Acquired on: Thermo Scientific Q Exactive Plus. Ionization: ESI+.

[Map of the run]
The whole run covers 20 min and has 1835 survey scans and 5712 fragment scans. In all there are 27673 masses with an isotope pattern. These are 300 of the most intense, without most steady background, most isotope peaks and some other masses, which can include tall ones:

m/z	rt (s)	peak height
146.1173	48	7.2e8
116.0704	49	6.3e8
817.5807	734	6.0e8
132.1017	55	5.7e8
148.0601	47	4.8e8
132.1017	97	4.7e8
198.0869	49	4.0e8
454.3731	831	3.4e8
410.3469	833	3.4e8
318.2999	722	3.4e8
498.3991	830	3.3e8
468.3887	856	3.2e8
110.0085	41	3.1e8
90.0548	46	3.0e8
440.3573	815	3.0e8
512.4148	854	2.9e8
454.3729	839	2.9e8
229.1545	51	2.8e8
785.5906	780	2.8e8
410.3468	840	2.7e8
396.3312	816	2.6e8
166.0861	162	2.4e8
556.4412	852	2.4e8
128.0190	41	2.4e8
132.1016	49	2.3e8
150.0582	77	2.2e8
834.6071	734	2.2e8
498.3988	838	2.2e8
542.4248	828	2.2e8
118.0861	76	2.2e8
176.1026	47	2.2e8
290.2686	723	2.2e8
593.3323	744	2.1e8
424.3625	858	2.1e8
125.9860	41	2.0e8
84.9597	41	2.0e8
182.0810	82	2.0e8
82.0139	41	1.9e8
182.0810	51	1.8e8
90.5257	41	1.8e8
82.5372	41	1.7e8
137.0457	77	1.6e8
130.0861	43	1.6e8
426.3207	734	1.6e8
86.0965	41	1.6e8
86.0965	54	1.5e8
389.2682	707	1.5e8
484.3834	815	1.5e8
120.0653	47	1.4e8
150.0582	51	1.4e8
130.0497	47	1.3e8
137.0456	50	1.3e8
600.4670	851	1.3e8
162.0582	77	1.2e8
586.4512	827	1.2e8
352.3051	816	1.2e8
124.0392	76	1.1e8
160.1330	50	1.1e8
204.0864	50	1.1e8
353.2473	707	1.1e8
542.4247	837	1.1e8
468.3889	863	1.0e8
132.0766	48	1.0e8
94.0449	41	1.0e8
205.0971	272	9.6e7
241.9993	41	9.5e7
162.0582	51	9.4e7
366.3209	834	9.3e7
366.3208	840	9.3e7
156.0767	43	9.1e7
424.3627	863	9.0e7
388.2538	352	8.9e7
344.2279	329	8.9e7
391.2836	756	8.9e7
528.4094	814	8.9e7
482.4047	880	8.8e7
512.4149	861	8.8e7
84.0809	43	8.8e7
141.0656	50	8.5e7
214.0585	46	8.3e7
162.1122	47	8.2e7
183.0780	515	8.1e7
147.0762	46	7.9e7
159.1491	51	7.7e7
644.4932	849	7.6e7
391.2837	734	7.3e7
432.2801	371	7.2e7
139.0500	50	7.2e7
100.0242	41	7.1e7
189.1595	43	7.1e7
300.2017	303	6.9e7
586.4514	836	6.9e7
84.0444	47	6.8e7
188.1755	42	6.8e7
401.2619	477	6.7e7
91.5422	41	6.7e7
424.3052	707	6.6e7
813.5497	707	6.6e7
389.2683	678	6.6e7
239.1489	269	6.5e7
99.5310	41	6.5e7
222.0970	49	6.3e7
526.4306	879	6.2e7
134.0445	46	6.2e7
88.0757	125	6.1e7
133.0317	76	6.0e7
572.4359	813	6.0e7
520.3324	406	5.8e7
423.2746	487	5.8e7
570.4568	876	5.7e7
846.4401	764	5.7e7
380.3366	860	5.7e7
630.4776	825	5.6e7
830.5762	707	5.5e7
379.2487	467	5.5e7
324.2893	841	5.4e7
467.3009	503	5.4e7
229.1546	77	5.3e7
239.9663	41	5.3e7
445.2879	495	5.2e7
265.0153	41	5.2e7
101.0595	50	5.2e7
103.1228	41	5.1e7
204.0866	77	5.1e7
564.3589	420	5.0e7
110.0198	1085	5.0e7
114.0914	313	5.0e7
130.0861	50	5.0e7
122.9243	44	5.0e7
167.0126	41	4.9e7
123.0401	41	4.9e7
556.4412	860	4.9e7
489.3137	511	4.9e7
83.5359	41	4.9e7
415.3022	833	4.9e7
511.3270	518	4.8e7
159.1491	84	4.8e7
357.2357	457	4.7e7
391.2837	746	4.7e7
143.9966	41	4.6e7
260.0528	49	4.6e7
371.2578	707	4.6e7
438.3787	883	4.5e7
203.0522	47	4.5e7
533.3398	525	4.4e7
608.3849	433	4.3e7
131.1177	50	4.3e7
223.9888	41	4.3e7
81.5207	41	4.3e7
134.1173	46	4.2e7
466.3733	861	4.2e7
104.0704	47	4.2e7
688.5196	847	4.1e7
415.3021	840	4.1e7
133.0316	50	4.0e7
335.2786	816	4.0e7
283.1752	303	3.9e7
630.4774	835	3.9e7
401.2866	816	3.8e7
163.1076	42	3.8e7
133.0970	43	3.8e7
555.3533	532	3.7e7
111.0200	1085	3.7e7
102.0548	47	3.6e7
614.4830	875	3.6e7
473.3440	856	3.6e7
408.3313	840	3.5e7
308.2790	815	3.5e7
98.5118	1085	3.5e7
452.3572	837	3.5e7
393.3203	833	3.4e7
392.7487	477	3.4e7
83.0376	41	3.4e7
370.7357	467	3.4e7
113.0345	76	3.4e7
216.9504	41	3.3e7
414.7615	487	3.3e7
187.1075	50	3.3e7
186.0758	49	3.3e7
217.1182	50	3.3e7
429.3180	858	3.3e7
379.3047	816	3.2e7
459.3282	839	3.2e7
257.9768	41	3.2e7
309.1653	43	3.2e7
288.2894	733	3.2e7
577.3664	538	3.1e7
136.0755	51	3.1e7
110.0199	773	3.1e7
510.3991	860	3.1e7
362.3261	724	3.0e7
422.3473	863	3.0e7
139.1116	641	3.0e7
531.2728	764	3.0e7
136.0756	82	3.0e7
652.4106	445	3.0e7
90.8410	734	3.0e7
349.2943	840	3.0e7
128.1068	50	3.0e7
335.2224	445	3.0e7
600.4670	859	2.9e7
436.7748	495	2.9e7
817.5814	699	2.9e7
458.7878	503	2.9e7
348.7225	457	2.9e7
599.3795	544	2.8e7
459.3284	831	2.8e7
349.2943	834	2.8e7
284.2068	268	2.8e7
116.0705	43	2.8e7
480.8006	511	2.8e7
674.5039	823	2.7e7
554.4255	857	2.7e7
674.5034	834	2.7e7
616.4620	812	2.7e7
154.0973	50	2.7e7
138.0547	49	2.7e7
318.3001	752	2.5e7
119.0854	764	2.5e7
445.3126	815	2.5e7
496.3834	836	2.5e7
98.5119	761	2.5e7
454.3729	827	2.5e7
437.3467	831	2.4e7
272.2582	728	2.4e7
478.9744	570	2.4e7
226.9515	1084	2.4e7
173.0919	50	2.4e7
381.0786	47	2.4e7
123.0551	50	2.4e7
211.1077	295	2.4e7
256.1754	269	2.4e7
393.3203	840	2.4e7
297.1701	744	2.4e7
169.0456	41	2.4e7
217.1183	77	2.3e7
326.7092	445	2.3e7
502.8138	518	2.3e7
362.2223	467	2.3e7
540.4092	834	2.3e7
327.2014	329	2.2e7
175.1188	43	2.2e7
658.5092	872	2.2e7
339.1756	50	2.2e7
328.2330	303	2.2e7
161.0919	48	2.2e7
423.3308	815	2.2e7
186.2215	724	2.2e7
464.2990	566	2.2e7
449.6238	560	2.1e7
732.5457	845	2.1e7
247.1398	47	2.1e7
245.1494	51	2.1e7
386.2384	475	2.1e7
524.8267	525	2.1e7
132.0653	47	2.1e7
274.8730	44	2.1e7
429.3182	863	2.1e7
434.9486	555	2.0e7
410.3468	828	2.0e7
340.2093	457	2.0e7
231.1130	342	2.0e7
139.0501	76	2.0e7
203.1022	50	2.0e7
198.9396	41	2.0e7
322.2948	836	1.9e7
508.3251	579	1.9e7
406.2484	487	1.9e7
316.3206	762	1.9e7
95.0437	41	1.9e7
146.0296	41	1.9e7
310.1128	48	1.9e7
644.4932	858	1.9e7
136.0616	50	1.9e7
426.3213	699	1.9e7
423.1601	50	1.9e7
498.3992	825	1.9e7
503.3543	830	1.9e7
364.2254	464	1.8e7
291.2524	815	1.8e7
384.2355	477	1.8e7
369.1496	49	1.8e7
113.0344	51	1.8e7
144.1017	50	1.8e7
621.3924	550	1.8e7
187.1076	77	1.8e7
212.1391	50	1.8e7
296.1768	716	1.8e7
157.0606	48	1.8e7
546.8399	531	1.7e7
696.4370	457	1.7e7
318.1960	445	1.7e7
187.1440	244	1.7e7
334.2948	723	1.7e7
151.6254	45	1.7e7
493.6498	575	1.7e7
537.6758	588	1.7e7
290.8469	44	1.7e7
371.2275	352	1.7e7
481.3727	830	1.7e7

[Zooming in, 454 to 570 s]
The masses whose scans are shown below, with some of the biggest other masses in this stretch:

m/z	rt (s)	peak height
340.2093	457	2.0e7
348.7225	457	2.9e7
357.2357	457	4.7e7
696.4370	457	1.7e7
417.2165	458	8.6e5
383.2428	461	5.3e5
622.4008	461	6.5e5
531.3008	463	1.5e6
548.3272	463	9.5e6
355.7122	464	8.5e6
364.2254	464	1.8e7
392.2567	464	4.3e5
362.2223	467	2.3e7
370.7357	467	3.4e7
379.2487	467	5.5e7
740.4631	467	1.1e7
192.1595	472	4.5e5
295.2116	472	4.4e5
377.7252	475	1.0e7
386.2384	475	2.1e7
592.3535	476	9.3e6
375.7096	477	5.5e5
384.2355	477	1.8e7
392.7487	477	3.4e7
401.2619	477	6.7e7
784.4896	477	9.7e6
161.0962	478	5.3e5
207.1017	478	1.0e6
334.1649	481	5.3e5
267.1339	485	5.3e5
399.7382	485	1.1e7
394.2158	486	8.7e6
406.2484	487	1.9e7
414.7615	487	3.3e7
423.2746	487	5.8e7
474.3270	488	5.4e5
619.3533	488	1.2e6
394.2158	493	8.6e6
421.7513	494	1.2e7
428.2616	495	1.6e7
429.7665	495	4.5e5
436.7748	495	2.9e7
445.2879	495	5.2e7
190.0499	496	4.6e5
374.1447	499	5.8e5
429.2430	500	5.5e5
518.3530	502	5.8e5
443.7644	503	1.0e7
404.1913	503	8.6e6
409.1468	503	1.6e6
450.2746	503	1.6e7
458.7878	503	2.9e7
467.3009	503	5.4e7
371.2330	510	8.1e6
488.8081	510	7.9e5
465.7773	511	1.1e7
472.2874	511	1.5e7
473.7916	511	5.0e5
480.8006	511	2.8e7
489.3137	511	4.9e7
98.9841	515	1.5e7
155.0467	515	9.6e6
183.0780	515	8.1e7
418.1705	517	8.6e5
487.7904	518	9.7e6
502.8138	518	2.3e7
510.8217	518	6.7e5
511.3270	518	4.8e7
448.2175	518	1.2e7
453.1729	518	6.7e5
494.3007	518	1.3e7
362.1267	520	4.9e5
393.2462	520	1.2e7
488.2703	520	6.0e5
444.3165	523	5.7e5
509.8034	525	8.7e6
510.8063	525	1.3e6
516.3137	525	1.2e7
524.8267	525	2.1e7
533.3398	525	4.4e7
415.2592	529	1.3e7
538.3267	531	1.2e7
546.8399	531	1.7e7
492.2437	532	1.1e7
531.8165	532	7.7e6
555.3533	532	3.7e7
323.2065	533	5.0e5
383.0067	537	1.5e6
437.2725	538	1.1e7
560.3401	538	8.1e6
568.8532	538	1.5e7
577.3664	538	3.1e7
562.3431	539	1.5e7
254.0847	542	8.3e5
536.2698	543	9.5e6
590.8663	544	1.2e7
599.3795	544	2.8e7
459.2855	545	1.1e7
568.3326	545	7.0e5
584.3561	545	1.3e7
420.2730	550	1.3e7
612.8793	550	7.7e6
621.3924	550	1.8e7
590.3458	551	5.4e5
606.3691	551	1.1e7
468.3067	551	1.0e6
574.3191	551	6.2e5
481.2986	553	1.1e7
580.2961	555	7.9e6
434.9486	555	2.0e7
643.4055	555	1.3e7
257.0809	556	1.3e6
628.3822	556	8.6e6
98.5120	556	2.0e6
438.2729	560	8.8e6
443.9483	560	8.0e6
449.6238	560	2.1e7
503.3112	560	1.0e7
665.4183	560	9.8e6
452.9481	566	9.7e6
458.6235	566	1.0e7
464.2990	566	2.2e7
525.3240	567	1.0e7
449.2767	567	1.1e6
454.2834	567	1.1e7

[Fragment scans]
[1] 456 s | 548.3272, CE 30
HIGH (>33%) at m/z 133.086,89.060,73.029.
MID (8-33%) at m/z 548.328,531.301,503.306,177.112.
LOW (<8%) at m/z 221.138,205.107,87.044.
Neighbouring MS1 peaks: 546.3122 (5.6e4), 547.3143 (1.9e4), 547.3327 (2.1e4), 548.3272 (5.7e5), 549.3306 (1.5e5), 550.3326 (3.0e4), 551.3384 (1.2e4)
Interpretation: Ion C23H50NO13+, likely [M+NH4]+ of C23H46O13; structure open. Class: Carboxylic acids and derivatives.
Fragment ions:
- m/z 73.029 C3H5O2+
- m/z 87.044 C4H7O2+
- m/z 89.060 C4H9O2+
- m/z 177.112 C8H17O4+
- m/z 205.107 C9H17O5+
- m/z 503.306 C22H47O12+ loss of CH3NO
- m/z 531.301 C23H47O13+ loss of NH3
- m/z 548.328 C23H50NO13+ precursor
Chance of each structure for C23H46O13 [M+NH4]+:
- 0.20 O=COCCOCCOCCOCCOCCOCCOCCOCCOCCOCCOCCO (in silico)
- 0.80 other

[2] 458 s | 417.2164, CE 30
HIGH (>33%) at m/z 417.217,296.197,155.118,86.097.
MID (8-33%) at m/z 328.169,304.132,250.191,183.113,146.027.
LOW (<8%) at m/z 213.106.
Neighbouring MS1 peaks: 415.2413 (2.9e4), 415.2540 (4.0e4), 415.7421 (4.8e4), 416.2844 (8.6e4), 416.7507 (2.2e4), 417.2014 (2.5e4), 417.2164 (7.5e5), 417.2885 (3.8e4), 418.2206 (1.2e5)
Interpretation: Composition C18H33N4O5S+; not identified further.
Fragment ions:
- m/z 86.097 C5H12N+
- m/z 146.027 C5H8NO2S+
- m/z 155.118 C8H15N2O+
- m/z 183.113 C9H15N2O2+
- m/z 213.106 C10H17N2OS+
- m/z 250.191 C14H24N3O+ loss of C4H9NO4S
- m/z 296.197 C15H26N3O3+ loss of C3H7NO2S
- m/z 304.132 C12H22N3O4S+ loss of C6H11NO
- m/z 328.169 C15H26N3O3S+ loss of C3H7NO2
- m/z 417.217 C18H33N4O5S+ precursor

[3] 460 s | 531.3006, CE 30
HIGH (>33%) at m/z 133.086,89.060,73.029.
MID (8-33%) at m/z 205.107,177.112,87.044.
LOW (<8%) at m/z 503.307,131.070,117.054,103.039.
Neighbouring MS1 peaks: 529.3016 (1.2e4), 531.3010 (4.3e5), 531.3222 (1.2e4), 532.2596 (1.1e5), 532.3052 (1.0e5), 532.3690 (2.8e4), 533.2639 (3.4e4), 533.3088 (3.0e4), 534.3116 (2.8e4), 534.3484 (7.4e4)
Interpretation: Appears at about the same time as scan 1, and together they fit one molecule, C23H46O13, as [M+NH4]+ there and [M+H]+ here. The ion is then C23H47O13+.
Fragment ions:
- m/z 73.029 C3H5O2+
- m/z 87.044 C4H7O2+
- m/z 89.060 C4H9O2+
- m/z 103.039 C4H7O3+
- m/z 117.054 C5H9O3+
- m/z 177.112 C8H17O4+
- m/z 205.107 C9H17O5+
- m/z 503.307 C22H47O12+ loss of CO
Chance of each structure for C23H46O13 [M+H]+:
- 0.30 COC(=O)COCCOCCOCCOCCOCCOCCOCCOCCOCCOCCO
- 0.27 O=C(O)CCOCCOCCOCCOCCOCCOCCOCCOCCOCCOCCO
- 0.43 other

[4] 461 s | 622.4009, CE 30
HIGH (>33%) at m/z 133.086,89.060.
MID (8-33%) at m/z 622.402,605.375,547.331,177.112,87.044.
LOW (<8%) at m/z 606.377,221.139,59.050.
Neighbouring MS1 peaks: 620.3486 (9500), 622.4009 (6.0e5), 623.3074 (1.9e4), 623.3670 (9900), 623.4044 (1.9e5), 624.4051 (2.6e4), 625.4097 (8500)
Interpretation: Ion C27H60NO14+, likely [M+NH4]+ of C27H56O14; structure open. Class: Organooxygen compounds.
Fragment ions:
- m/z 59.050 C3H7O+
- m/z 87.044 C4H7O2+
- m/z 89.060 C4H9O2+
- m/z 177.112 C8H17O4+
- m/z 547.331 C24H51O13+ loss of C3H9NO
- m/z 605.375 C27H57O14+ loss of NH3
- m/z 622.402 C27H60NO14+ precursor

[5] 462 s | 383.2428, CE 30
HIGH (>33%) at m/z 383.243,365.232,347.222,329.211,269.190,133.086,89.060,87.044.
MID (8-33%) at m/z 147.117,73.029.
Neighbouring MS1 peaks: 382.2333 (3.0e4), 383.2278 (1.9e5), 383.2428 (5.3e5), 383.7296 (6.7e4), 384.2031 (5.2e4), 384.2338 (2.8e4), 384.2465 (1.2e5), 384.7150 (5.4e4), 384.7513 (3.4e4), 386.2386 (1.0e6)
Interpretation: Composition C21H35O6+; not identified further.
Fragment ions:
- m/z 73.029 C3H5O2+
- m/z 87.044 C4H7O2+
- m/z 147.117 C11H15+
- m/z 269.190 C19H25O+
- m/z 329.211 C21H29O3+ loss of 3 H2O
- m/z 347.222 C21H31O4+ loss of 2 H2O
- m/z 365.232 C21H33O5+ loss of H2O
- m/z 383.243 C21H35O6+ precursor

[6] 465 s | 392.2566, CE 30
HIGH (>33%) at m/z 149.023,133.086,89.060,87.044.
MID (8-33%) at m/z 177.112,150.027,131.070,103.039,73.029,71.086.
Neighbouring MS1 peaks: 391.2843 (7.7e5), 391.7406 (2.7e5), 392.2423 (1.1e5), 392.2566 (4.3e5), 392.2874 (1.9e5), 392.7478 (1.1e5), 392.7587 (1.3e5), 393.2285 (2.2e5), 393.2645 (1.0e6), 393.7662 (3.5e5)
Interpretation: Low-mass fragments fit 131.070 C6H11O3+, 103.039 C4H7O3+, 89.060 C4H9O2+, 87.044 C4H7O2+, 73.029 C3H5O2+, 71.086 C5H11+. The spectrum may be mixed.

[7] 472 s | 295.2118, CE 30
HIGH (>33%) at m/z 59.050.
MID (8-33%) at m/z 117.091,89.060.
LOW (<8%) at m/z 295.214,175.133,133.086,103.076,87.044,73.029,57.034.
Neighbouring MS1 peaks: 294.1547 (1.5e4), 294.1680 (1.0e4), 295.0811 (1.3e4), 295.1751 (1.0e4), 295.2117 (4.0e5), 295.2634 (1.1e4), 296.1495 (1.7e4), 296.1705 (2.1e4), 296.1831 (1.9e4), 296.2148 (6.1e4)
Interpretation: Ion C14H31O6+, likely [M+H]+ of C14H30O6; structure open. Class: Organooxygen compounds.
Fragment ions:
- m/z 57.034 C3H5O+
- m/z 59.050 C3H7O+
- m/z 87.044 C4H7O2+
- m/z 89.060 C4H9O2+
- m/z 117.091 C6H13O2+ loss of C8H18O4
- m/z 295.214 C14H31O6+ precursor
Chance of each structure for C14H30O6 [M+H]+:
- 0.08 COCCOCCCOCCCOCCOCCOC (in silico)
- 0.06 CC(O)COCC(C)OCCOC(C)COCC(C)O
- 0.05 CC(O)COC(C)COCCOCC(C)OCC(C)O
- 0.03 OCCCOCCCOCCCOCCOCCCO (in silico)
- 0.78 other

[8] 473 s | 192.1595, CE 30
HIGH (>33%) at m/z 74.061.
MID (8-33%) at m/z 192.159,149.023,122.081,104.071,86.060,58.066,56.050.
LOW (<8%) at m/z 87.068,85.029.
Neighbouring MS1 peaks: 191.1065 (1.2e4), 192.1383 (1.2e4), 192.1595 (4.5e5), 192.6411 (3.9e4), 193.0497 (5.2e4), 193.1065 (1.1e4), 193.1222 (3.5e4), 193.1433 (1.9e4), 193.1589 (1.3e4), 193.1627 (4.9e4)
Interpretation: Best ion formula, uncertain: C9H22NO3+.
Fragment ions:
- m/z 56.050 C3H6N+
- m/z 58.066 C3H8N+ loss of C6H14O3
- m/z 74.061 C3H8NO+ loss of C6H14O2
- m/z 85.029 C4H5O2+
- m/z 86.060 C4H8NO+
- m/z 104.071 C4H10NO2+ loss of C5H12O
- m/z 122.081 C4H12NO3+ loss of C5H10
- m/z 192.159 C9H22NO3+ precursor

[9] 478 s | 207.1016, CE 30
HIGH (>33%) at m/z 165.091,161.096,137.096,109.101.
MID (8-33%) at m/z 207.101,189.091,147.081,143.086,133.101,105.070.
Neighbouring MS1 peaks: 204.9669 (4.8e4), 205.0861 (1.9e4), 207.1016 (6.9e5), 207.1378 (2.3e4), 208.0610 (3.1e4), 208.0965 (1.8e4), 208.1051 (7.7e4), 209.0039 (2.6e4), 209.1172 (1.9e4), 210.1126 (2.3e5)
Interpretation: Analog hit: Trolox | Cc1c(C)c2c(c(C)c1O)CCC(C)(C(=O)O)O2 | [M+H]+ | delta -44.0262 | -C2H4O. 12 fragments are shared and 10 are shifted. So [M+H]+ of C12H14O3. Treat the relationship as a lead only.
Fragment ions:
- m/z 105.070 C8H9+ loss of C4H6O3
- m/z 109.101 C8H13+ loss of C4H2O3
- m/z 137.096 C9H13O+ loss of C3H2O2
- m/z 143.086 C11H11+ loss of CH2O2 + H2O
- m/z 147.081 C10H11O+ loss of C2H4O2
- m/z 161.096 C11H13O+ loss of CH2O2
- m/z 165.091 C10H13O2+ loss of C2H2O
- m/z 189.091 C12H13O2+ loss of H2O
- m/z 207.101 C12H15O3+ precursor

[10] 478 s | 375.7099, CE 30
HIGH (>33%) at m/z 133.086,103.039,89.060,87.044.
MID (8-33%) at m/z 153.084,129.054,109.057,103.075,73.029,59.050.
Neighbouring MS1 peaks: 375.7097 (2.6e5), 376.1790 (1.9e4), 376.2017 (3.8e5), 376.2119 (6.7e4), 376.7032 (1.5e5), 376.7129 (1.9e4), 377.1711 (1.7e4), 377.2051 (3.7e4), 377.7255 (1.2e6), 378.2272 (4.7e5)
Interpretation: Low-mass fragments fit 129.054 C6H9O3+, 103.075 C5H11O2+, 103.039 C4H7O3+, 89.060 C4H9O2+, 87.044 C4H7O2+, 73.029 C3H5O2+, 59.050 C3H7O+. The spectrum may be mixed.

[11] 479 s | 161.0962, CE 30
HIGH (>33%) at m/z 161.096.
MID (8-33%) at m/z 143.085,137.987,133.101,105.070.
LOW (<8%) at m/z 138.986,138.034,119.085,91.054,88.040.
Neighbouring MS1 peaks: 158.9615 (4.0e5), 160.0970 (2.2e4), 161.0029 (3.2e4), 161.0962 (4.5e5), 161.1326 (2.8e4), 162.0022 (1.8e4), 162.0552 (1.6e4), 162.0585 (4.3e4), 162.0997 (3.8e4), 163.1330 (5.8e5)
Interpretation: Appears at about the same time as scan 9, whose fragments include this mass, so it may be a piece formed before the scan. Going by this scan only: Best ion formula, uncertain: C11H13O+.
Fragment ions:
- m/z 91.054 C7H7+ loss of C4H6O
- m/z 105.070 C8H9+ loss of C3H4O
- m/z 119.085 C9H11+ loss of C2H2O
- m/z 143.085 C11H11+ loss of H2O
- m/z 161.096 C11H13O+ precursor

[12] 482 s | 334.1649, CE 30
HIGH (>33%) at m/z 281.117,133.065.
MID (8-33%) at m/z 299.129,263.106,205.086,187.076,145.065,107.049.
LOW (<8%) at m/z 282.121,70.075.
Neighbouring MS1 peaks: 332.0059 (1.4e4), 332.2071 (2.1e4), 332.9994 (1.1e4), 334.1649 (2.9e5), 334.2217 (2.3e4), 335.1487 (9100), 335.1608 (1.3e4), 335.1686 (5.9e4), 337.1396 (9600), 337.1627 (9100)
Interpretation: Composition C18H24NO5+; not identified further.
Fragment ions:
- m/z 107.049 C7H7O+
- m/z 133.065 C9H9O+
- m/z 145.065 C10H9O+ loss of C8H15NO4
- m/z 187.076 C12H11O2+ loss of C6H13NO3
- m/z 205.086 C12H13O3+ loss of C6H11NO2
- m/z 263.106 C18H15O2+
- m/z 281.117 C18H17O3+ loss of 2 H2O + NH3
- m/z 299.129 C18H19O4+ loss of H2O + NH3

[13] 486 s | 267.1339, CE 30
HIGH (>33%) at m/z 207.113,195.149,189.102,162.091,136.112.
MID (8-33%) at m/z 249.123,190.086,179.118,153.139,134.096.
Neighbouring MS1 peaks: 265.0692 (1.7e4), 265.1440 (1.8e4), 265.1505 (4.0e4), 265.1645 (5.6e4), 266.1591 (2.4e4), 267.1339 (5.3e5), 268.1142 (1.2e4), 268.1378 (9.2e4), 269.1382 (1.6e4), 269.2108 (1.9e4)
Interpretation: Ion C13H19N2O4+, likely [M+H]+ of C13H18N2O4; structure open.
Fragment ions:
- m/z 134.096 C9H12N+ loss of C4H7NO4
- m/z 136.112 C9H14N+ loss of C4H5NO4
- m/z 153.139 C9H17N2+ loss of C4H2O4
- m/z 162.091 C10H12NO+ loss of C3H7NO3
- m/z 179.118 C10H15N2O+ loss of C3H4O3
- m/z 189.102 C11H13N2O+ loss of C2H6O3
- m/z 190.086 C11H12NO2+ loss of C2H7NO2
- m/z 195.149 C11H19N2O+ loss of C2O3
- m/z 207.113 C11H15N2O2+ loss of C2H4O2
- m/z 249.123 C13H17N2O3+ loss of H2O
Chance of each structure for C13H18N2O4 [M+H]+:
- 0.13 CC(=O)NCCCCCn1c(C=O)ccc1C(=O)O (in silico)
- 0.04 CC(=O)NCCCCC1=C(C(=O)O)N2C(=O)CC2C1
- 0.03 CC(=O)NCCCCCn1cccc1C(=O)C(=O)O (in silico)
- 0.80 other

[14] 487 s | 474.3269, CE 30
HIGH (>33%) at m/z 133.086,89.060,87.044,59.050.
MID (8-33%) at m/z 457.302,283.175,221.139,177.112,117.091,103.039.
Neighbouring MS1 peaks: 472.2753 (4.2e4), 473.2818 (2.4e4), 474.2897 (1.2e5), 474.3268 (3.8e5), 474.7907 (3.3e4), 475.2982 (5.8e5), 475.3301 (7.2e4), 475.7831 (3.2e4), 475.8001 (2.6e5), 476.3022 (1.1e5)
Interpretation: Ion C21H48NO10+, likely [M+NH4]+ of C21H44O10; structure open. Class: Organooxygen compounds.
Fragment ions:
- m/z 59.050 C3H7O+
- m/z 87.044 C4H7O2+
- m/z 89.060 C4H9O2+
- m/z 103.039 C4H7O3+
- m/z 117.091 C6H13O2+
- m/z 177.112 C8H17O4+
- m/z 221.139 C10H21O5+
- m/z 283.175 C12H27O7+ loss of C9H21NO3
- m/z 457.302 C21H45O10+ loss of NH3
Chance of each structure for C21H44O10 [M+NH4]+:
- 0.12 CC(CO)OCC(C)OCC(C)OCCOCCOCCOCCOCCOCCO (in silico)
- 0.04 CC(O)COC(C)COC(C)COCCOCCOCCOCCOCCOCCO (in silico)
- 0.84 other

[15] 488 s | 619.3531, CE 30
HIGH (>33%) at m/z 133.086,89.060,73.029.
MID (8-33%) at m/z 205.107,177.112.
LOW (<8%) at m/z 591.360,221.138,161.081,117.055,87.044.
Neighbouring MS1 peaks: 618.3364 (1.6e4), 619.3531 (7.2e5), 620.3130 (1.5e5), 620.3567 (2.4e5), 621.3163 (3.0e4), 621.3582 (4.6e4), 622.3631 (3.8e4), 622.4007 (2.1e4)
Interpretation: Ion C27H55O15+, likely [M+H]+ of C27H54O15; structure open.
Fragment ions:
- m/z 73.029 C3H5O2+
- m/z 87.044 C4H7O2+
- m/z 89.060 C4H9O2+
- m/z 177.112 C8H17O4+
- m/z 205.107 C9H17O5+
Chance of each structure for C27H54O15 [M+H]+:
- 0.15 O=COCCOCCOCCOCCOCCOCCOCCOCCOCCOCCOCCOCCOCCO (in silico)
- 0.09 O=C(O)CCOCCOCCOCCOCCOCCOCCOCCOCCOCCOCCOCCOCCO
- 0.76 other

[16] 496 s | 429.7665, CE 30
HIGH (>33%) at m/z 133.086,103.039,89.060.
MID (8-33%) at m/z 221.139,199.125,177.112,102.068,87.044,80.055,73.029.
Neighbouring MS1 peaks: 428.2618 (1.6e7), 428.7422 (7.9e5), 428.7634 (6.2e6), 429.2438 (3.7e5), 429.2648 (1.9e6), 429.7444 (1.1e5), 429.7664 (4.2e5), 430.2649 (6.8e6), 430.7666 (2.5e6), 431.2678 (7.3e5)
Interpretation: Low-mass fragments fit 103.039 C4H7O3+, 89.060 C4H9O2+, 87.044 C4H7O2+, 73.029 C3H5O2+. The spectrum may be mixed.

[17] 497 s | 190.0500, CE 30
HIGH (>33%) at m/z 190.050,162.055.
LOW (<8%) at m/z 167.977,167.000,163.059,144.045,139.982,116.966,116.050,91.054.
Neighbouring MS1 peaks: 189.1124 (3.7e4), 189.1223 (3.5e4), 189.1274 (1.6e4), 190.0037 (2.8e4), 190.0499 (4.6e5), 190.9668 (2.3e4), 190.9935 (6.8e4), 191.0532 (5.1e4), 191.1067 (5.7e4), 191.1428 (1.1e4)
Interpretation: [M+H]+ of C10H7NO3, probably Kynurenic acid, O=C(O)c1cc(=O)c2ccccc2[nH]1. Class: Quinolines and derivatives.
Fragment ions:
- m/z 162.055 C9H8NO2+ loss of CO
- m/z 190.050 C10H8NO3+ precursor
Chance of each structure for C10H7NO3 [M+H]+:
- 0.76 Kynurenic acid, O=C(O)c1cc(=O)c2ccccc2[nH]1
- 0.24 other

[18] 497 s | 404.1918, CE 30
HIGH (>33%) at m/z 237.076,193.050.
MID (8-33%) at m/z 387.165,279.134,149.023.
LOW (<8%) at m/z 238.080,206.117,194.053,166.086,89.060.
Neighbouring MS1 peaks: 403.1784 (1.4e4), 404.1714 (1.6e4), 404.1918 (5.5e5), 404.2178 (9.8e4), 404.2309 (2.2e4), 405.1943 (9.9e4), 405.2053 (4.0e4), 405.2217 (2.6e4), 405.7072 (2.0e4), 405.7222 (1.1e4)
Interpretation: Tentatively O=C(OCCOCCO)c1ccccc1C(=O)OCCOCCOCCO or a related isomer (C18H26O9, [M+NH4]+). Class: Benzene and substituted derivatives.
Fragment ions:
- m/z 149.023 C8H5O3+
- m/z 166.086 C9H12NO2+
- m/z 193.050 C10H9O4+
- m/z 206.117 C12H16NO2+ loss of C6H14O7
- m/z 387.165 C18H27O9+ loss of NH3
Chance of each structure for C18H26O9 [M+NH4]+:
- 0.24 O=C(OCCOCCO)c1ccccc1C(=O)OCCOCCOCCO
- 0.03 O=C(OCCOCCO)c1ccc(C(=O)OCCOCCOCCO)cc1 (in silico)
- 0.73 other

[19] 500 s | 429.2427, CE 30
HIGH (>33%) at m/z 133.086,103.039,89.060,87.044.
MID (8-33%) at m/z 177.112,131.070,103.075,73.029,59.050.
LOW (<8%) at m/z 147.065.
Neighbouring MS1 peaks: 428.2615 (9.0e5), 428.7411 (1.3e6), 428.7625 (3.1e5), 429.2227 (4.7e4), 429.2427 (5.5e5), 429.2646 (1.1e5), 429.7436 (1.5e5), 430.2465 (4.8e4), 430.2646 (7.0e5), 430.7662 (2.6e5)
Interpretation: Low-mass fragments fit 147.065 C6H11O4+, 131.070 C6H11O3+, 103.075 C5H11O2+, 103.039 C4H7O3+, 89.060 C4H9O2+, 87.044 C4H7O2+, 73.029 C3H5O2+, 59.050 C3H7O+. Ranked ion formulas (unconfirmed): C17H37N2O10+ 0.12. The spectrum may be mixed.

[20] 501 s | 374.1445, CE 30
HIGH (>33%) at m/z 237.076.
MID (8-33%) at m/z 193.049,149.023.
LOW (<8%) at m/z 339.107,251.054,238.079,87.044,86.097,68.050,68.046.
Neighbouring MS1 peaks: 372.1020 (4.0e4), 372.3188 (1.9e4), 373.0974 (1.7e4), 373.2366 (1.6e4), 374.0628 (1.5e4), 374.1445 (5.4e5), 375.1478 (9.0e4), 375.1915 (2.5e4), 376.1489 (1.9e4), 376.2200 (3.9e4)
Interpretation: Ion C16H24NO9+, likely [M+NH4]+ of C16H20O9; structure open. Class: Benzene and substituted derivatives.
Fragment ions:
- m/z 149.023 C8H5O3+
- m/z 193.049 C10H9O4+ loss of C6H15NO5
- m/z 237.076 C12H13O5+ loss of C4H11NO4
- m/z 339.107 C16H19O8+ loss of H2O + NH3

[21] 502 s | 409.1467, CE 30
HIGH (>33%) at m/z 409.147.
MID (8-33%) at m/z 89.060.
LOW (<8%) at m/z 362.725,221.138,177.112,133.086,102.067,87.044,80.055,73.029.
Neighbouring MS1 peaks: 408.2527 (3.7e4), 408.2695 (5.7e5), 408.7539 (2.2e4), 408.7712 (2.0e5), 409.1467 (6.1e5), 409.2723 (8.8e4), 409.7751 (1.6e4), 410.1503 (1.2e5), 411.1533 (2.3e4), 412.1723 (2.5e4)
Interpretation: Elutes with scan 18, and the two masses fit one molecule, C18H26O9, as [M+NH4]+ there and [M+Na]+ here. That would make the ion C18H26NaO9+.
Fragment ions:
- m/z 73.029 C3H5O2+
- m/z 87.044 C4H7O2+
- m/z 89.060 C4H9O2+
- m/z 177.112 C8H17O4+
- m/z 221.138 C10H21O5+ loss of C8H5NaO4
- m/z 409.147 C18H26NaO9+ precursor

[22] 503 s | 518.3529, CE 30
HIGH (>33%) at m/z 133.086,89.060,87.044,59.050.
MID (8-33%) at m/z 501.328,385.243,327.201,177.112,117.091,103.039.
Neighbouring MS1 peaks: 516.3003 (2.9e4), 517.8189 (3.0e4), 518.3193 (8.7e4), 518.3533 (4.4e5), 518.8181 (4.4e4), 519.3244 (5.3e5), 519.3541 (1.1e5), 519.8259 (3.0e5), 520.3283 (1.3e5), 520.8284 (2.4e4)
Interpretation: Ion C23H52NO11+, likely [M+NH4]+ of C23H48O11; structure open. Class: Organooxygen compounds.
Fragment ions:
- m/z 59.050 C3H7O+
- m/z 87.044 C4H7O2+
- m/z 89.060 C4H9O2+
- m/z 103.039 C4H7O3+
- m/z 117.091 C6H13O2+
- m/z 177.112 C8H17O4+
- m/z 327.201 C14H31O8+ loss of C9H21NO3
- m/z 385.243 C17H37O9+ loss of C6H15NO2
- m/z 501.328 C23H49O11+ loss of NH3
Chance of each structure for C23H48O11 [M+NH4]+:
- 0.16 CC(CO)OCC(C)OCC(C)OCCOCCOCCOCCOCCOCCOCCO (in silico)
- 0.84 other

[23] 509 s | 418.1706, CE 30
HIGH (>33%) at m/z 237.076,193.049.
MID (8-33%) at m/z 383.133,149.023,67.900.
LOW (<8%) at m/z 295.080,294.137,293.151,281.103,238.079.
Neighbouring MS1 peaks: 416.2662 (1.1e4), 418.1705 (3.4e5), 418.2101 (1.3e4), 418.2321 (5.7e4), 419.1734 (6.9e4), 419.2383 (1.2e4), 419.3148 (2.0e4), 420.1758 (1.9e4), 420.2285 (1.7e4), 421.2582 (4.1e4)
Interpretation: Ion C18H28NO10+, likely [M+NH4]+ of C18H24O10; structure open. Class: Benzene and substituted derivatives.
Fragment ions:
- m/z 149.023 C8H5O3+
- m/z 193.049 C10H9O4+
- m/z 237.076 C12H13O5+ loss of C6H15NO5
- m/z 383.133 C18H23O9+ loss of H2O + NH3

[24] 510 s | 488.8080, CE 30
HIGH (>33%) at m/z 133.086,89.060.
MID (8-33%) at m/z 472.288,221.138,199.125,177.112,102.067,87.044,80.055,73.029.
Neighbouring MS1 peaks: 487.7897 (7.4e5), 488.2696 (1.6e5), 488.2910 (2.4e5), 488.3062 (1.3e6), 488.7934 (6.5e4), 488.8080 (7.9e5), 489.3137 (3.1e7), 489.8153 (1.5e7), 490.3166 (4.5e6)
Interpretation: Low-mass fragments fit 89.060 C4H9O2+, 87.044 C4H7O2+, 73.029 C3H5O2+. The spectrum may be mixed.

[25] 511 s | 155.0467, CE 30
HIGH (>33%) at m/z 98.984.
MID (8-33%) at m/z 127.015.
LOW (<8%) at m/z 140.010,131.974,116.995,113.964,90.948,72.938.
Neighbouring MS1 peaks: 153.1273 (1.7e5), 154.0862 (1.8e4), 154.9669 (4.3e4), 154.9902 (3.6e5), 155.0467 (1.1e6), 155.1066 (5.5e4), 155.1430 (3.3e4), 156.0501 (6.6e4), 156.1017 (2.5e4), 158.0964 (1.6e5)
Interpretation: Composition C4H12O4P+; not identified further. Class: Organic phosphoric acids and derivatives. May be an in-source fragment.
Fragment ions:
- m/z 98.984 H4O4P+ loss of C4H8
- m/z 127.015 C2H8O4P+ loss of C2H4

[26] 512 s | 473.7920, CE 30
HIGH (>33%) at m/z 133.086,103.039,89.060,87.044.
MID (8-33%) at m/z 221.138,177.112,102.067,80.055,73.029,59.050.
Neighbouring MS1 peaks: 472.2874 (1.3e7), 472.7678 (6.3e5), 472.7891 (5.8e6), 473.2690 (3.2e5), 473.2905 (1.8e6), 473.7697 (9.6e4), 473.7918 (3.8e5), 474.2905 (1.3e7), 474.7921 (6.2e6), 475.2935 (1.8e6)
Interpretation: Low-mass fragments fit 103.039 C4H7O3+, 89.060 C4H9O2+, 87.044 C4H7O2+, 73.029 C3H5O2+, 59.050 C3H7O+. The spectrum may be mixed.

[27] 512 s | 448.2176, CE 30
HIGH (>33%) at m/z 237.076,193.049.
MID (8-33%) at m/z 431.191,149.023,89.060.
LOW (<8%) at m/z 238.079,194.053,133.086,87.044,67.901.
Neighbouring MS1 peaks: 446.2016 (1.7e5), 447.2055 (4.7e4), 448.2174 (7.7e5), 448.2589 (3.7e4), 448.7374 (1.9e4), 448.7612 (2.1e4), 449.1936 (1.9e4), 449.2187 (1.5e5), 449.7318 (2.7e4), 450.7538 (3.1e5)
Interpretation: Tentatively O=C(OCCOCCOCCO)c1ccc(C(=O)OCCOCCOCCO)cc1 or a related isomer (C20H30O10, [M+NH4]+). Class: Benzene and substituted derivatives.
Fragment ions:
- m/z 87.044 C4H7O2+
- m/z 89.060 C4H9O2+
- m/z 149.023 C8H5O3+
- m/z 193.049 C10H9O4+
- m/z 237.076 C12H13O5+
- m/z 431.191 C20H31O10+ loss of NH3
Chance of each structure for C20H30O10 [M+NH4]+:
- 0.18 O=C(OCCOCCOCCO)c1ccc(C(=O)OCCOCCOCCO)cc1
- 0.15 O=C(OCCOCCOCCO)c1ccccc1C(=O)OCCOCCOCCO
- 0.67 other

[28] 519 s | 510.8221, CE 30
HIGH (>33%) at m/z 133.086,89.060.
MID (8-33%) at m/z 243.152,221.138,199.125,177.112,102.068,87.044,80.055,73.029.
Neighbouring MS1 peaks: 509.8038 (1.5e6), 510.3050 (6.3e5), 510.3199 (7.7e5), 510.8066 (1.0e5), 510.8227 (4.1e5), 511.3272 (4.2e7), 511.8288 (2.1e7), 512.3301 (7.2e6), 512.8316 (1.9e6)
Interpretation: Low-mass fragments fit 89.060 C4H9O2+, 87.044 C4H7O2+, 73.029 C3H5O2+. The spectrum may be mixed.

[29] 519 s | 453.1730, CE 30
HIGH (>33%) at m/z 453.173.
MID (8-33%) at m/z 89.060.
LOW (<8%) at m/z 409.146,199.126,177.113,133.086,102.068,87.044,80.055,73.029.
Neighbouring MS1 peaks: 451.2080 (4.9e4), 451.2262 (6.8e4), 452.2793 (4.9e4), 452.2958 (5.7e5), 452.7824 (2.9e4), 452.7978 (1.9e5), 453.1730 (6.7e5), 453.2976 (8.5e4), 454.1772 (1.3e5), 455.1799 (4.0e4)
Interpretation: Elutes with scan 27, and the two masses fit one molecule, C20H30O10, as [M+NH4]+ there and [M+Na]+ here. The ion is then C20H30NaO10+.
Fragment ions:
- m/z 73.029 C3H5O2+
- m/z 87.044 C4H7O2+
- m/z 89.060 C4H9O2+
- m/z 177.113 C8H17O4+
- m/z 409.146 C18H26NaO9+ loss of C2H4O
- m/z 453.173 C20H30NaO10+ precursor

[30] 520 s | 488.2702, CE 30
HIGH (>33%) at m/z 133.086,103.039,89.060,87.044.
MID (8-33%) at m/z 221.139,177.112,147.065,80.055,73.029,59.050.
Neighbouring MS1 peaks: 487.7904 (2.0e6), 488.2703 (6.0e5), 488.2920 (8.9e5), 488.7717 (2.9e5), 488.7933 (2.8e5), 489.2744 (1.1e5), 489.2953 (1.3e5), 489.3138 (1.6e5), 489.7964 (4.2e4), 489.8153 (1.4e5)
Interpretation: Ion C20H42NO12+, likely [M+NH4]+ of C20H38O12; structure open. Class: Carboxylic acids and derivatives.
Fragment ions:
- m/z 59.050 C3H7O+
- m/z 73.029 C3H5O2+
- m/z 87.044 C4H7O2+
- m/z 89.060 C4H9O2+
- m/z 103.039 C4H7O3+
- m/z 147.065 C6H11O4+
- m/z 177.112 C8H17O4+
- m/z 221.139 C10H21O5+
Chance of each structure for C20H38O12 [M+NH4]+:
- 0.14 COC(=O)CCOCCOCCOCCOCCOCCOCCOCCOCC(=O)O
- 0.14 CC(=O)OCCOCCOCCOCCOCCOCCOCCOCCOCC(=O)O
- 0.03 O=CCOCCOCCOCCOCCOCCOCCOCCOCCOCC(=O)O (in silico)
- 0.69 other

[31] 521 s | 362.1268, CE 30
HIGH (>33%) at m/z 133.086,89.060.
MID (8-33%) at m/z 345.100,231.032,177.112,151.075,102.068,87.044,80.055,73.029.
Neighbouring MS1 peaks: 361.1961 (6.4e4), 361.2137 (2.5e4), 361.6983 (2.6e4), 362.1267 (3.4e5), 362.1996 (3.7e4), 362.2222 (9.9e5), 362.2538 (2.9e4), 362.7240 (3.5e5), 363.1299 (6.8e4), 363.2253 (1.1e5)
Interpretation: Ranked ion formulas (unconfirmed): C15H24NO7S+ 0.61. Under C15H24NO7S+: assigned product ions: 345.100 C15H21O7S+, 231.032 C9H11O5S+, 177.112 C8H17O4+, 151.075 C9H11O2+, 89.060 C4H9O2+, 87.044 C4H7O2+, 73.029 C3H5O2+. The spectrum may be mixed.

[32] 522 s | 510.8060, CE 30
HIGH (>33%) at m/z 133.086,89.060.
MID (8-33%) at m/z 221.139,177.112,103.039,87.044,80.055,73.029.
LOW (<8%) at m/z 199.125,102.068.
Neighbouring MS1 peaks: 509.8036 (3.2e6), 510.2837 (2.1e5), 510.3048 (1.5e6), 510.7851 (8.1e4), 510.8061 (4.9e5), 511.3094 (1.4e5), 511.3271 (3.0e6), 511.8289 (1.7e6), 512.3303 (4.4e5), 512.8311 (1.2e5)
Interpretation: Low-mass fragments fit 103.039 C4H7O3+, 89.060 C4H9O2+, 87.044 C4H7O2+, 73.029 C3H5O2+. The spectrum may be mixed.

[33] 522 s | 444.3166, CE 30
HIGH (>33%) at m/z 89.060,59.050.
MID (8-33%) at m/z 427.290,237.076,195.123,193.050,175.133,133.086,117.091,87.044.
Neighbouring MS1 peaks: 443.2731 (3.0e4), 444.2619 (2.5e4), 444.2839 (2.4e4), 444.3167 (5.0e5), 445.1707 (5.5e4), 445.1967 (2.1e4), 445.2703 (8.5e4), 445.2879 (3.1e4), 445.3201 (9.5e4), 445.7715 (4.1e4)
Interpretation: Ion C20H46NO9+, likely [M+NH4]+ of C20H42O9; structure open. Class: Organooxygen compounds.
Fragment ions:
- m/z 59.050 C3H7O+
- m/z 87.044 C4H7O2+
- m/z 89.060 C4H9O2+
- m/z 117.091 C6H13O2+
- m/z 175.133 C9H19O3+
- m/z 195.123 C8H19O5+
- m/z 427.290 C20H43O9+ loss of NH3
Chance of each structure for C20H42O9 [M+NH4]+:
- 0.17 CC(CO)OCC(C)OCC(C)OCC(C)OCCOCCOCCOCCO (in silico)
- 0.03 CC(O)COC(C)COC(C)COC(C)COCCOCCOCCOCCO (in silico)
- 0.80 other

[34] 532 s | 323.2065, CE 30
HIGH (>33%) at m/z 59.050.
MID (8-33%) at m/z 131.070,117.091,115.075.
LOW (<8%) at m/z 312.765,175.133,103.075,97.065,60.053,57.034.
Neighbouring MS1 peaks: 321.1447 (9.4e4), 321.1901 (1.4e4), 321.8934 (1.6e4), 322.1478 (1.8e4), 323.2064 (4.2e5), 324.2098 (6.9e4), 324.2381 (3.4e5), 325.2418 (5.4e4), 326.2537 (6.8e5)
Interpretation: Ion C15H31O7+, likely [M+H]+ of C15H30O7; structure open. Class: Organooxygen compounds.
Fragment ions:
- m/z 57.034 C3H5O+
- m/z 59.050 C3H7O+
- m/z 115.075 C6H11O2+
- m/z 117.091 C6H13O2+
- m/z 131.070 C6H11O3+ loss of C9H20O4
- m/z 175.133 C9H19O3+ loss of C6H12O4
Chance of each structure for C15H30O7 [M+H]+:
- 0.16 CC(O)COC(C)COC(C)COC(C)COC(C)C(=O)O (in silico)
- 0.03 CC(O)COC(C)COC(C)COC(C)COCCC(=O)O
- 0.81 other

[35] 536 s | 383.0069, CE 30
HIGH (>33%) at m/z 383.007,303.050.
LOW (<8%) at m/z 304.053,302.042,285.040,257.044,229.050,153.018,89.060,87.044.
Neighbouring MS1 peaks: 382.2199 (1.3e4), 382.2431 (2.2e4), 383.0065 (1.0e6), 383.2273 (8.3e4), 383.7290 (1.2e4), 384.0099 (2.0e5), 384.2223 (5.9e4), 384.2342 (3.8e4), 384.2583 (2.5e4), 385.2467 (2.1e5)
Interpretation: Ion C15H11O10S+, likely [M+H]+ of C15H10O10S; structure open. Class: Flavonoids.
Fragment ions:
- m/z 303.050 C15H11O7+ loss of SO3
- m/z 383.007 C15H11O10S+ precursor
Chance of each structure for C15H10O10S [M+H]+:
- 0.43 Quercetin 3-O-sulfate, O=c1c(OS(=O)(=O)O)c(-c2ccc(O)c(O)c2)oc2cc(O)cc(O)c12
- 0.12 O=c1c(O)c(-c2ccc(OS(=O)(=O)O)c(O)c2)oc2cc(O)cc(O)c12
- 0.06 quercetin 3'-sulfate, O=c1c(O)c(-c2ccc(O)c(OS(=O)(=O)O)c2)oc2cc(O)cc(O)c12
- 0.03 Quercetin 7-O-sulfate, O=c1c(O)c(-c2ccc(O)c(O)c2)oc2cc(OS(=O)(=O)O)cc(O)c12
- 0.36 other

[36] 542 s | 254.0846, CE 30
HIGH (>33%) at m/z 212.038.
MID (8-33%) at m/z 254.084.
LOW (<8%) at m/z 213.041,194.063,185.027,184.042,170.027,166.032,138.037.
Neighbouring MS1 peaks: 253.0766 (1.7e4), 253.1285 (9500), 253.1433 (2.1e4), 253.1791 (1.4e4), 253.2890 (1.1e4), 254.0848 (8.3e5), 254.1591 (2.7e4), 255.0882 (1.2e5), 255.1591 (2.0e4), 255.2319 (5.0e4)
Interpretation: Formula only (level 4): C12H15NO3S, [M+H]+.
Fragment ions:
- m/z 170.027 C7H8NO2S+ loss of C5H8O
- m/z 184.042 C8H10NO2S+ loss of C4H6O
- m/z 212.038 C9H10NO3S+ loss of C3H6
- m/z 254.084 C12H16NO3S+ precursor

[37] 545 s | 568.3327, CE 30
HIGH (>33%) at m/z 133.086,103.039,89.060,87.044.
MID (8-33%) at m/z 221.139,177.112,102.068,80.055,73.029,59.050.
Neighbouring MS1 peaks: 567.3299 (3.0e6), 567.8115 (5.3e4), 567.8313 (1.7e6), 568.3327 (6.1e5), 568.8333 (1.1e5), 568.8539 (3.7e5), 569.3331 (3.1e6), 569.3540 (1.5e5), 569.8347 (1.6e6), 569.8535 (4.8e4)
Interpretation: Low-mass fragments fit 103.039 C4H7O3+, 89.060 C4H9O2+, 87.044 C4H7O2+, 73.029 C3H5O2+, 59.050 C3H7O+. The spectrum may be mixed.

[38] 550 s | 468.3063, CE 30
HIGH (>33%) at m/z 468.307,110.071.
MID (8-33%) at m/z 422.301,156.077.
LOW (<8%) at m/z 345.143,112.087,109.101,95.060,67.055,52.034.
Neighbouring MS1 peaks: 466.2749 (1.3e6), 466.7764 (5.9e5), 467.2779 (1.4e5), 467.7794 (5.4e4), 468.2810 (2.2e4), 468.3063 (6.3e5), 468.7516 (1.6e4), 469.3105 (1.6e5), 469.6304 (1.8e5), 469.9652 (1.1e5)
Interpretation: Ion C24H42N3O6+, likely [M+H]+ of C24H41N3O6; structure open.
Fragment ions:
- m/z 67.055 C5H7+
- m/z 95.060 C5H7N2+
- m/z 109.101 C8H13+
- m/z 110.071 C5H8N3+
- m/z 112.087 C5H10N3+
- m/z 156.077 C6H10N3O2+
- m/z 422.301 C23H40N3O4+ loss of CH2O2
- m/z 468.307 C24H42N3O6+ precursor

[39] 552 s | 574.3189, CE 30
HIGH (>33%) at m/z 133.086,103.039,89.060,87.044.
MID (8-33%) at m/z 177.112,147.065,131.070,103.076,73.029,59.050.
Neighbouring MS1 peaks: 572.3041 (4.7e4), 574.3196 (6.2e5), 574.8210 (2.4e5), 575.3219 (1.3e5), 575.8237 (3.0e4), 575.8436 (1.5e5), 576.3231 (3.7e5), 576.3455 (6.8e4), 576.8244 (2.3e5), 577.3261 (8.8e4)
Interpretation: Low-mass fragments fit 147.065 C6H11O4+, 131.070 C6H11O3+, 103.076 C5H11O2+, 103.039 C4H7O3+, 89.060 C4H9O2+, 87.044 C4H7O2+, 73.029 C3H5O2+, 59.050 C3H7O+.

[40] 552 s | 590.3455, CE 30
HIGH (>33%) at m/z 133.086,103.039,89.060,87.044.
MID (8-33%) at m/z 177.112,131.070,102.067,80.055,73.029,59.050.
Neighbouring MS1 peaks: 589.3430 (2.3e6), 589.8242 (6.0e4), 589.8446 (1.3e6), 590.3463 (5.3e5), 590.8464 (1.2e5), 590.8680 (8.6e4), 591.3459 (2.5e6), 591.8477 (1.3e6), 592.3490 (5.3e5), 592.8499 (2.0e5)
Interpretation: Ion C26H53O14+, likely [M+H]+ of C26H52O14; structure open. The selected precursor is its M+1 isotope peak. The spectrum may be mixed.

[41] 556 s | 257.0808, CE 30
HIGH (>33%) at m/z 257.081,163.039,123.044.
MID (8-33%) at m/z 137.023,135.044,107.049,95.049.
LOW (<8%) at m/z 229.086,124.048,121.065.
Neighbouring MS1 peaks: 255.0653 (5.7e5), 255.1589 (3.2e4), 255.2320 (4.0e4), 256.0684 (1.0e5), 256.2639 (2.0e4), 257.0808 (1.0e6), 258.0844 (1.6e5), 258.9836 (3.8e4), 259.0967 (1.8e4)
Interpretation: Neutral formula C15H12O4 ([M+H]+); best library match Dihydrodaidzein, SMILES O=C1c2ccc(O)cc2OCC1c1ccc(O)cc1. (Isoflavonoids).
Fragment ions:
- m/z 95.049 C6H7O+ (piece *c1ccc(O)cc1)
- m/z 107.049 C7H7O+ loss of C8H6O3
- m/z 121.065 C8H9O+ loss of C7H4O3
- m/z 123.044 C7H7O2+ loss of C8H6O2
- m/z 135.044 C8H7O2+ loss of C7H6O2
- m/z 137.023 C7H5O3+ loss of C8H8O
- m/z 163.039 C9H7O3+ (piece *C1COc2cc(O)ccc2C1=O)
- m/z 229.086 C14H13O3+ loss of CO
- m/z 257.081 C15H13O4+ precursor

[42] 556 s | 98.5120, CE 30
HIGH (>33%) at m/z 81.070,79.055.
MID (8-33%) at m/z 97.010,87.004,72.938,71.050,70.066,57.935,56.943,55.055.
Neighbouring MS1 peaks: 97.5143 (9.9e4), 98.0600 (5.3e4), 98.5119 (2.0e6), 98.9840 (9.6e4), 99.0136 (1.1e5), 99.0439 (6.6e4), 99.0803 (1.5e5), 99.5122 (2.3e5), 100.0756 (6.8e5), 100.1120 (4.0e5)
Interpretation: No annotation.

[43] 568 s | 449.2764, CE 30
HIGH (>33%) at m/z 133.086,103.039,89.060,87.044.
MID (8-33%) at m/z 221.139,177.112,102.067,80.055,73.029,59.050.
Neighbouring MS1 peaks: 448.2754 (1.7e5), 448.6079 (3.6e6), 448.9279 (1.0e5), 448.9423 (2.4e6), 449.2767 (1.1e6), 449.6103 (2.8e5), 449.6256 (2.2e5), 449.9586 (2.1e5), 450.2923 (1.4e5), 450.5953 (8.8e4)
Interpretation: Low-mass fragments fit 103.039 C4H7O3+, 89.060 C4H9O2+, 87.044 C4H7O2+, 73.029 C3H5O2+, 59.050 C3H7O+. The spectrum may be mixed.

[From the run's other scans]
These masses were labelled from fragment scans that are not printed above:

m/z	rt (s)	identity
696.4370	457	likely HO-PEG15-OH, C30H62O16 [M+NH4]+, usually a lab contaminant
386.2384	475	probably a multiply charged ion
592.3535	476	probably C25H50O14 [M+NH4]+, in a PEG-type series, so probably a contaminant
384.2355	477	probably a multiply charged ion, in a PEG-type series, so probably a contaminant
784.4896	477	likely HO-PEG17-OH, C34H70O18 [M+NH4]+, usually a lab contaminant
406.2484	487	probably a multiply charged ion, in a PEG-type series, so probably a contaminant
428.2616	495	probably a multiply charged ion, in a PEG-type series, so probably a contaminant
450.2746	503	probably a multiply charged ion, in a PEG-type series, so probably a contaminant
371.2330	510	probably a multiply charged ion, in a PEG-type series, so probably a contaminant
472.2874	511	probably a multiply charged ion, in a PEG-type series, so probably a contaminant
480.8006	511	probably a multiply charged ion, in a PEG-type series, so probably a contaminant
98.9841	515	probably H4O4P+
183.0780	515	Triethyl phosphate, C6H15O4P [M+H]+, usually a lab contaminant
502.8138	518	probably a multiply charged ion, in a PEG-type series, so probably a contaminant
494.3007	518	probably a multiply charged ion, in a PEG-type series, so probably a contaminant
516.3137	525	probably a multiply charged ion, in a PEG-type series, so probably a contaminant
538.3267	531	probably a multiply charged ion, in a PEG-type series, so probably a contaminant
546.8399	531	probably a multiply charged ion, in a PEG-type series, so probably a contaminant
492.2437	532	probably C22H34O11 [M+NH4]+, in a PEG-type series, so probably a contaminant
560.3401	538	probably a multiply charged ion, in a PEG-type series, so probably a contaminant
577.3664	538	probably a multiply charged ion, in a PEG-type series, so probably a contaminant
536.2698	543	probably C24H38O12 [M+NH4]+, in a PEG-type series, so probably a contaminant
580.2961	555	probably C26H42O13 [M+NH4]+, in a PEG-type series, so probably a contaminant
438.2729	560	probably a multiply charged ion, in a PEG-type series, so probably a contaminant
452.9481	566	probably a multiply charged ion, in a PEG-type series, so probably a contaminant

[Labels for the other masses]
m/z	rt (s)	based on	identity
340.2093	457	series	probably a PEG-type polymer or detergent, in a series 44.026 Da apart in neutral mass
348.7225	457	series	probably a PEG-type polymer or detergent, in a series 44.026 Da apart in neutral mass
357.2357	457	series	probably a PEG-type polymer or detergent, in a series 44.026 Da apart in neutral mass
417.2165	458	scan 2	C18H33N4O5S+
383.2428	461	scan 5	C21H35O6+
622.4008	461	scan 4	probably C27H56O14 [M+NH4]+
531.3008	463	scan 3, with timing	probably [M+H]+ of the molecule that gives 548.3272 (C23H46O13), in a PEG-type series, so probably a contaminant
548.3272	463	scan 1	probably C23H46O13 [M+NH4]+, in a PEG-type series, so probably a contaminant
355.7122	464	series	probably a PEG-type polymer or detergent, in a series 44.026 Da apart in neutral mass
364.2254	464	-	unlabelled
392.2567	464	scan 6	unlabelled
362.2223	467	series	probably a PEG-type polymer or detergent, in a series 44.026 Da apart in neutral mass
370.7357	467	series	probably a PEG-type polymer or detergent, in a series 44.026 Da apart in neutral mass
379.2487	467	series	probably a PEG-type polymer or detergent, in a series 44.026 Da apart in neutral mass
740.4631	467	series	probably a PEG-type polymer or detergent, in a series 44.026 Da apart in neutral mass
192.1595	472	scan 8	tentatively C9H22NO3+
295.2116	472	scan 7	probably C14H30O6 [M+H]+
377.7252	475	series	probably a PEG-type polymer or detergent, in a series 44.026 Da apart in neutral mass
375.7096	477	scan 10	unlabelled
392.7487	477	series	probably a PEG-type polymer or detergent, in a series 44.026 Da apart in neutral mass
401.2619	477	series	probably a PEG-type polymer or detergent, in a series 44.026 Da apart in neutral mass
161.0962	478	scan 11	tentatively C11H13O+
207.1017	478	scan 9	probably C12H14O3 [M+H]+
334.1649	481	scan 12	C18H24NO5+
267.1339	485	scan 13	probably C13H18N2O4 [M+H]+
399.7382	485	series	probably a PEG-type polymer or detergent, in a series 44.026 Da apart in neutral mass
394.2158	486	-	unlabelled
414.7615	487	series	probably a PEG-type polymer or detergent, in a series 44.026 Da apart in neutral mass
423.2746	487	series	probably a PEG-type polymer or detergent, in a series 44.026 Da apart in neutral mass
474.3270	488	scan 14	probably C21H44O10 [M+NH4]+
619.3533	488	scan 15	probably C27H54O15 [M+H]+
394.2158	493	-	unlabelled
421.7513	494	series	probably a PEG-type polymer or detergent, in a series 44.026 Da apart in neutral mass
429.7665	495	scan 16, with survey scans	probably an isotope peak of 428.2616
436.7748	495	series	probably a PEG-type polymer or detergent, in a series 44.026 Da apart in neutral mass
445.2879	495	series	probably a PEG-type polymer or detergent, in a series 44.026 Da apart in neutral mass
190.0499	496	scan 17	likely Kynurenic acid, C10H7NO3 [M+H]+
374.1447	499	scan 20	probably C16H20O9 [M+NH4]+
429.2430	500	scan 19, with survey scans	probably an isotope peak of 428.7413
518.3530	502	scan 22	probably C23H48O11 [M+NH4]+
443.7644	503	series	probably a PEG-type polymer or detergent, in a series 44.026 Da apart in neutral mass
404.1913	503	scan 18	tentatively O=C(OCCOCCO)c1ccccc1C(=O)OCCOCCOCCO or an isomer, C18H26O9 [M+NH4]+, usually a lab contaminant
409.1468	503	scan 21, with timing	probably [M+Na]+ of the molecule that gives 404.1913 (tentatively O=C(OCCOCCO)c1ccccc1C(=O)OCCOCCOCCO or an isomer), usually a lab contaminant
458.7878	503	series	probably a PEG-type polymer or detergent, in a series 44.026 Da apart in neutral mass
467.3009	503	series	probably a PEG-type polymer or detergent, in a series 44.026 Da apart in neutral mass
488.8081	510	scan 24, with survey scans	probably an isotope peak of 488.3064
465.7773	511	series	probably a PEG-type polymer or detergent, in a series 44.026 Da apart in neutral mass
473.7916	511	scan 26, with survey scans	probably an isotope peak of 472.2874
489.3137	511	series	probably a PEG-type polymer or detergent, in a series 44.026 Da apart in neutral mass
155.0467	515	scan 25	C4H12O4P+
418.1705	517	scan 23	probably C18H24O10 [M+NH4]+
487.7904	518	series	probably a PEG-type polymer or detergent, in a series 44.026 Da apart in neutral mass
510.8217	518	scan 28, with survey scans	probably an isotope peak of 510.3196
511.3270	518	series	probably a PEG-type polymer or detergent, in a series 44.026 Da apart in neutral mass
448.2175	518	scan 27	tentatively O=C(OCCOCCOCCO)c1ccc(C(=O)OCCOCCOCCO)cc1 or an isomer, C20H30O10 [M+NH4]+, usually a lab contaminant
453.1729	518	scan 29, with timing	probably [M+Na]+ of the molecule that gives 448.2175 (tentatively O=C(OCCOCCOCCO)c1ccc(C(=O)OCCOCCOCCO)cc1 or an isomer), usually a lab contaminant
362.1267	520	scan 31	unlabelled
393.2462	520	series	probably a PEG-type polymer or detergent, in a series 44.026 Da apart in neutral mass
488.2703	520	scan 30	probably C20H38O12 [M+NH4]+
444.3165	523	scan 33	probably C20H42O9 [M+NH4]+
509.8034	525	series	probably a PEG-type polymer or detergent, in a series 44.026 Da apart in neutral mass
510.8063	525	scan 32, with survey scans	probably an isotope peak of 509.8034
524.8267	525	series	probably a PEG-type polymer or detergent, in a series 44.026 Da apart in neutral mass
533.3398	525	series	probably a PEG-type polymer or detergent, in a series 44.026 Da apart in neutral mass
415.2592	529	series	probably a PEG-type polymer or detergent, in a series 44.026 Da apart in neutral mass
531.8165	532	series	probably a PEG-type polymer or detergent, in a series 44.026 Da apart in neutral mass
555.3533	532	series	probably a PEG-type polymer or detergent, in a series 44.026 Da apart in neutral mass
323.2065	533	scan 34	probably C15H30O7 [M+H]+
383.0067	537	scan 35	probably C15H10O10S [M+H]+
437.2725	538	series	probably a PEG-type polymer or detergent, in a series 44.026 Da apart in neutral mass
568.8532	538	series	probably a PEG-type polymer or detergent, in a series 44.026 Da apart in neutral mass
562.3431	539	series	probably a PEG-type polymer or detergent, in a series 44.026 Da apart in neutral mass
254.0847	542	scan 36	probably C12H15NO3S [M+H]+
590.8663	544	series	probably a PEG-type polymer or detergent, in a series 44.026 Da apart in neutral mass
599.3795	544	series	probably a PEG-type polymer or detergent, in a series 44.026 Da apart in neutral mass
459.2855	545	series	probably a PEG-type polymer or detergent, in a series 44.026 Da apart in neutral mass
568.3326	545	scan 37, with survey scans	probably an isotope peak of 567.3298
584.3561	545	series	probably a PEG-type polymer or detergent, in a series 44.026 Da apart in neutral mass
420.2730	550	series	probably a PEG-type polymer or detergent, in a series 44.026 Da apart in neutral mass
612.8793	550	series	probably a PEG-type polymer or detergent, in a series 44.026 Da apart in neutral mass
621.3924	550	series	probably a PEG-type polymer or detergent, in a series 44.026 Da apart in neutral mass
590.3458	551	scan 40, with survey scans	probably an isotope peak of 589.3427
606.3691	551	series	probably a PEG-type polymer or detergent, in a series 44.026 Da apart in neutral mass
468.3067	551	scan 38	probably C24H41N3O6 [M+H]+
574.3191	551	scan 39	unlabelled
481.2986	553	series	probably a PEG-type polymer or detergent, in a series 44.026 Da apart in neutral mass
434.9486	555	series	probably a PEG-type polymer or detergent, in a series 44.026 Da apart in neutral mass
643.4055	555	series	probably a PEG-type polymer or detergent, in a series 44.026 Da apart in neutral mass
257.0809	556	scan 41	putatively Dihydrodaidzein, C15H12O4 [M+H]+
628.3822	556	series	probably a PEG-type polymer or detergent, in a series 44.026 Da apart in neutral mass
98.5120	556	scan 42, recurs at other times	unlabelled (perhaps background, or a peak's tail)
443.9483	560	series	probably a PEG-type polymer or detergent, in a series 44.026 Da apart in neutral mass
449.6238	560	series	probably a PEG-type polymer or detergent, in a series 44.026 Da apart in neutral mass
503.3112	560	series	probably a PEG-type polymer or detergent, in a series 44.026 Da apart in neutral mass
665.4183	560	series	probably a PEG-type polymer or detergent, in a series 44.026 Da apart in neutral mass
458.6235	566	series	probably a PEG-type polymer or detergent, in a series 44.026 Da apart in neutral mass
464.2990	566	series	probably a PEG-type polymer or detergent, in a series 44.026 Da apart in neutral mass
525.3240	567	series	probably a PEG-type polymer or detergent, in a series 44.026 Da apart in neutral mass
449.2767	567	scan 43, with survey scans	probably an isotope peak of 448.6080
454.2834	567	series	probably a PEG-type polymer or detergent, in a series 44.026 Da apart in neutral mass

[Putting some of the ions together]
- At 463 s, 2 masses probably come from one molecule, C23H46O13, in a PEG-type series, so probably a contaminant: 548.3272 [M+NH4]+ and 531.3008 [M+H]+.
- At 503 s, 2 masses probably come from one molecule, tentatively O=C(OCCOCCO)c1ccccc1C(=O)OCCOCCOCCO or an isomer (C18H26O9), usually a lab contaminant: 404.1913 [M+NH4]+ and 409.1468 [M+Na]+.
- At 518 s, 2 masses probably come from one molecule, tentatively O=C(OCCOCCOCCO)c1ccc(C(=O)OCCOCCOCCO)cc1 or an isomer (C20H30O10), usually a lab contaminant: 448.2175 [M+NH4]+ and 453.1729 [M+Na]+.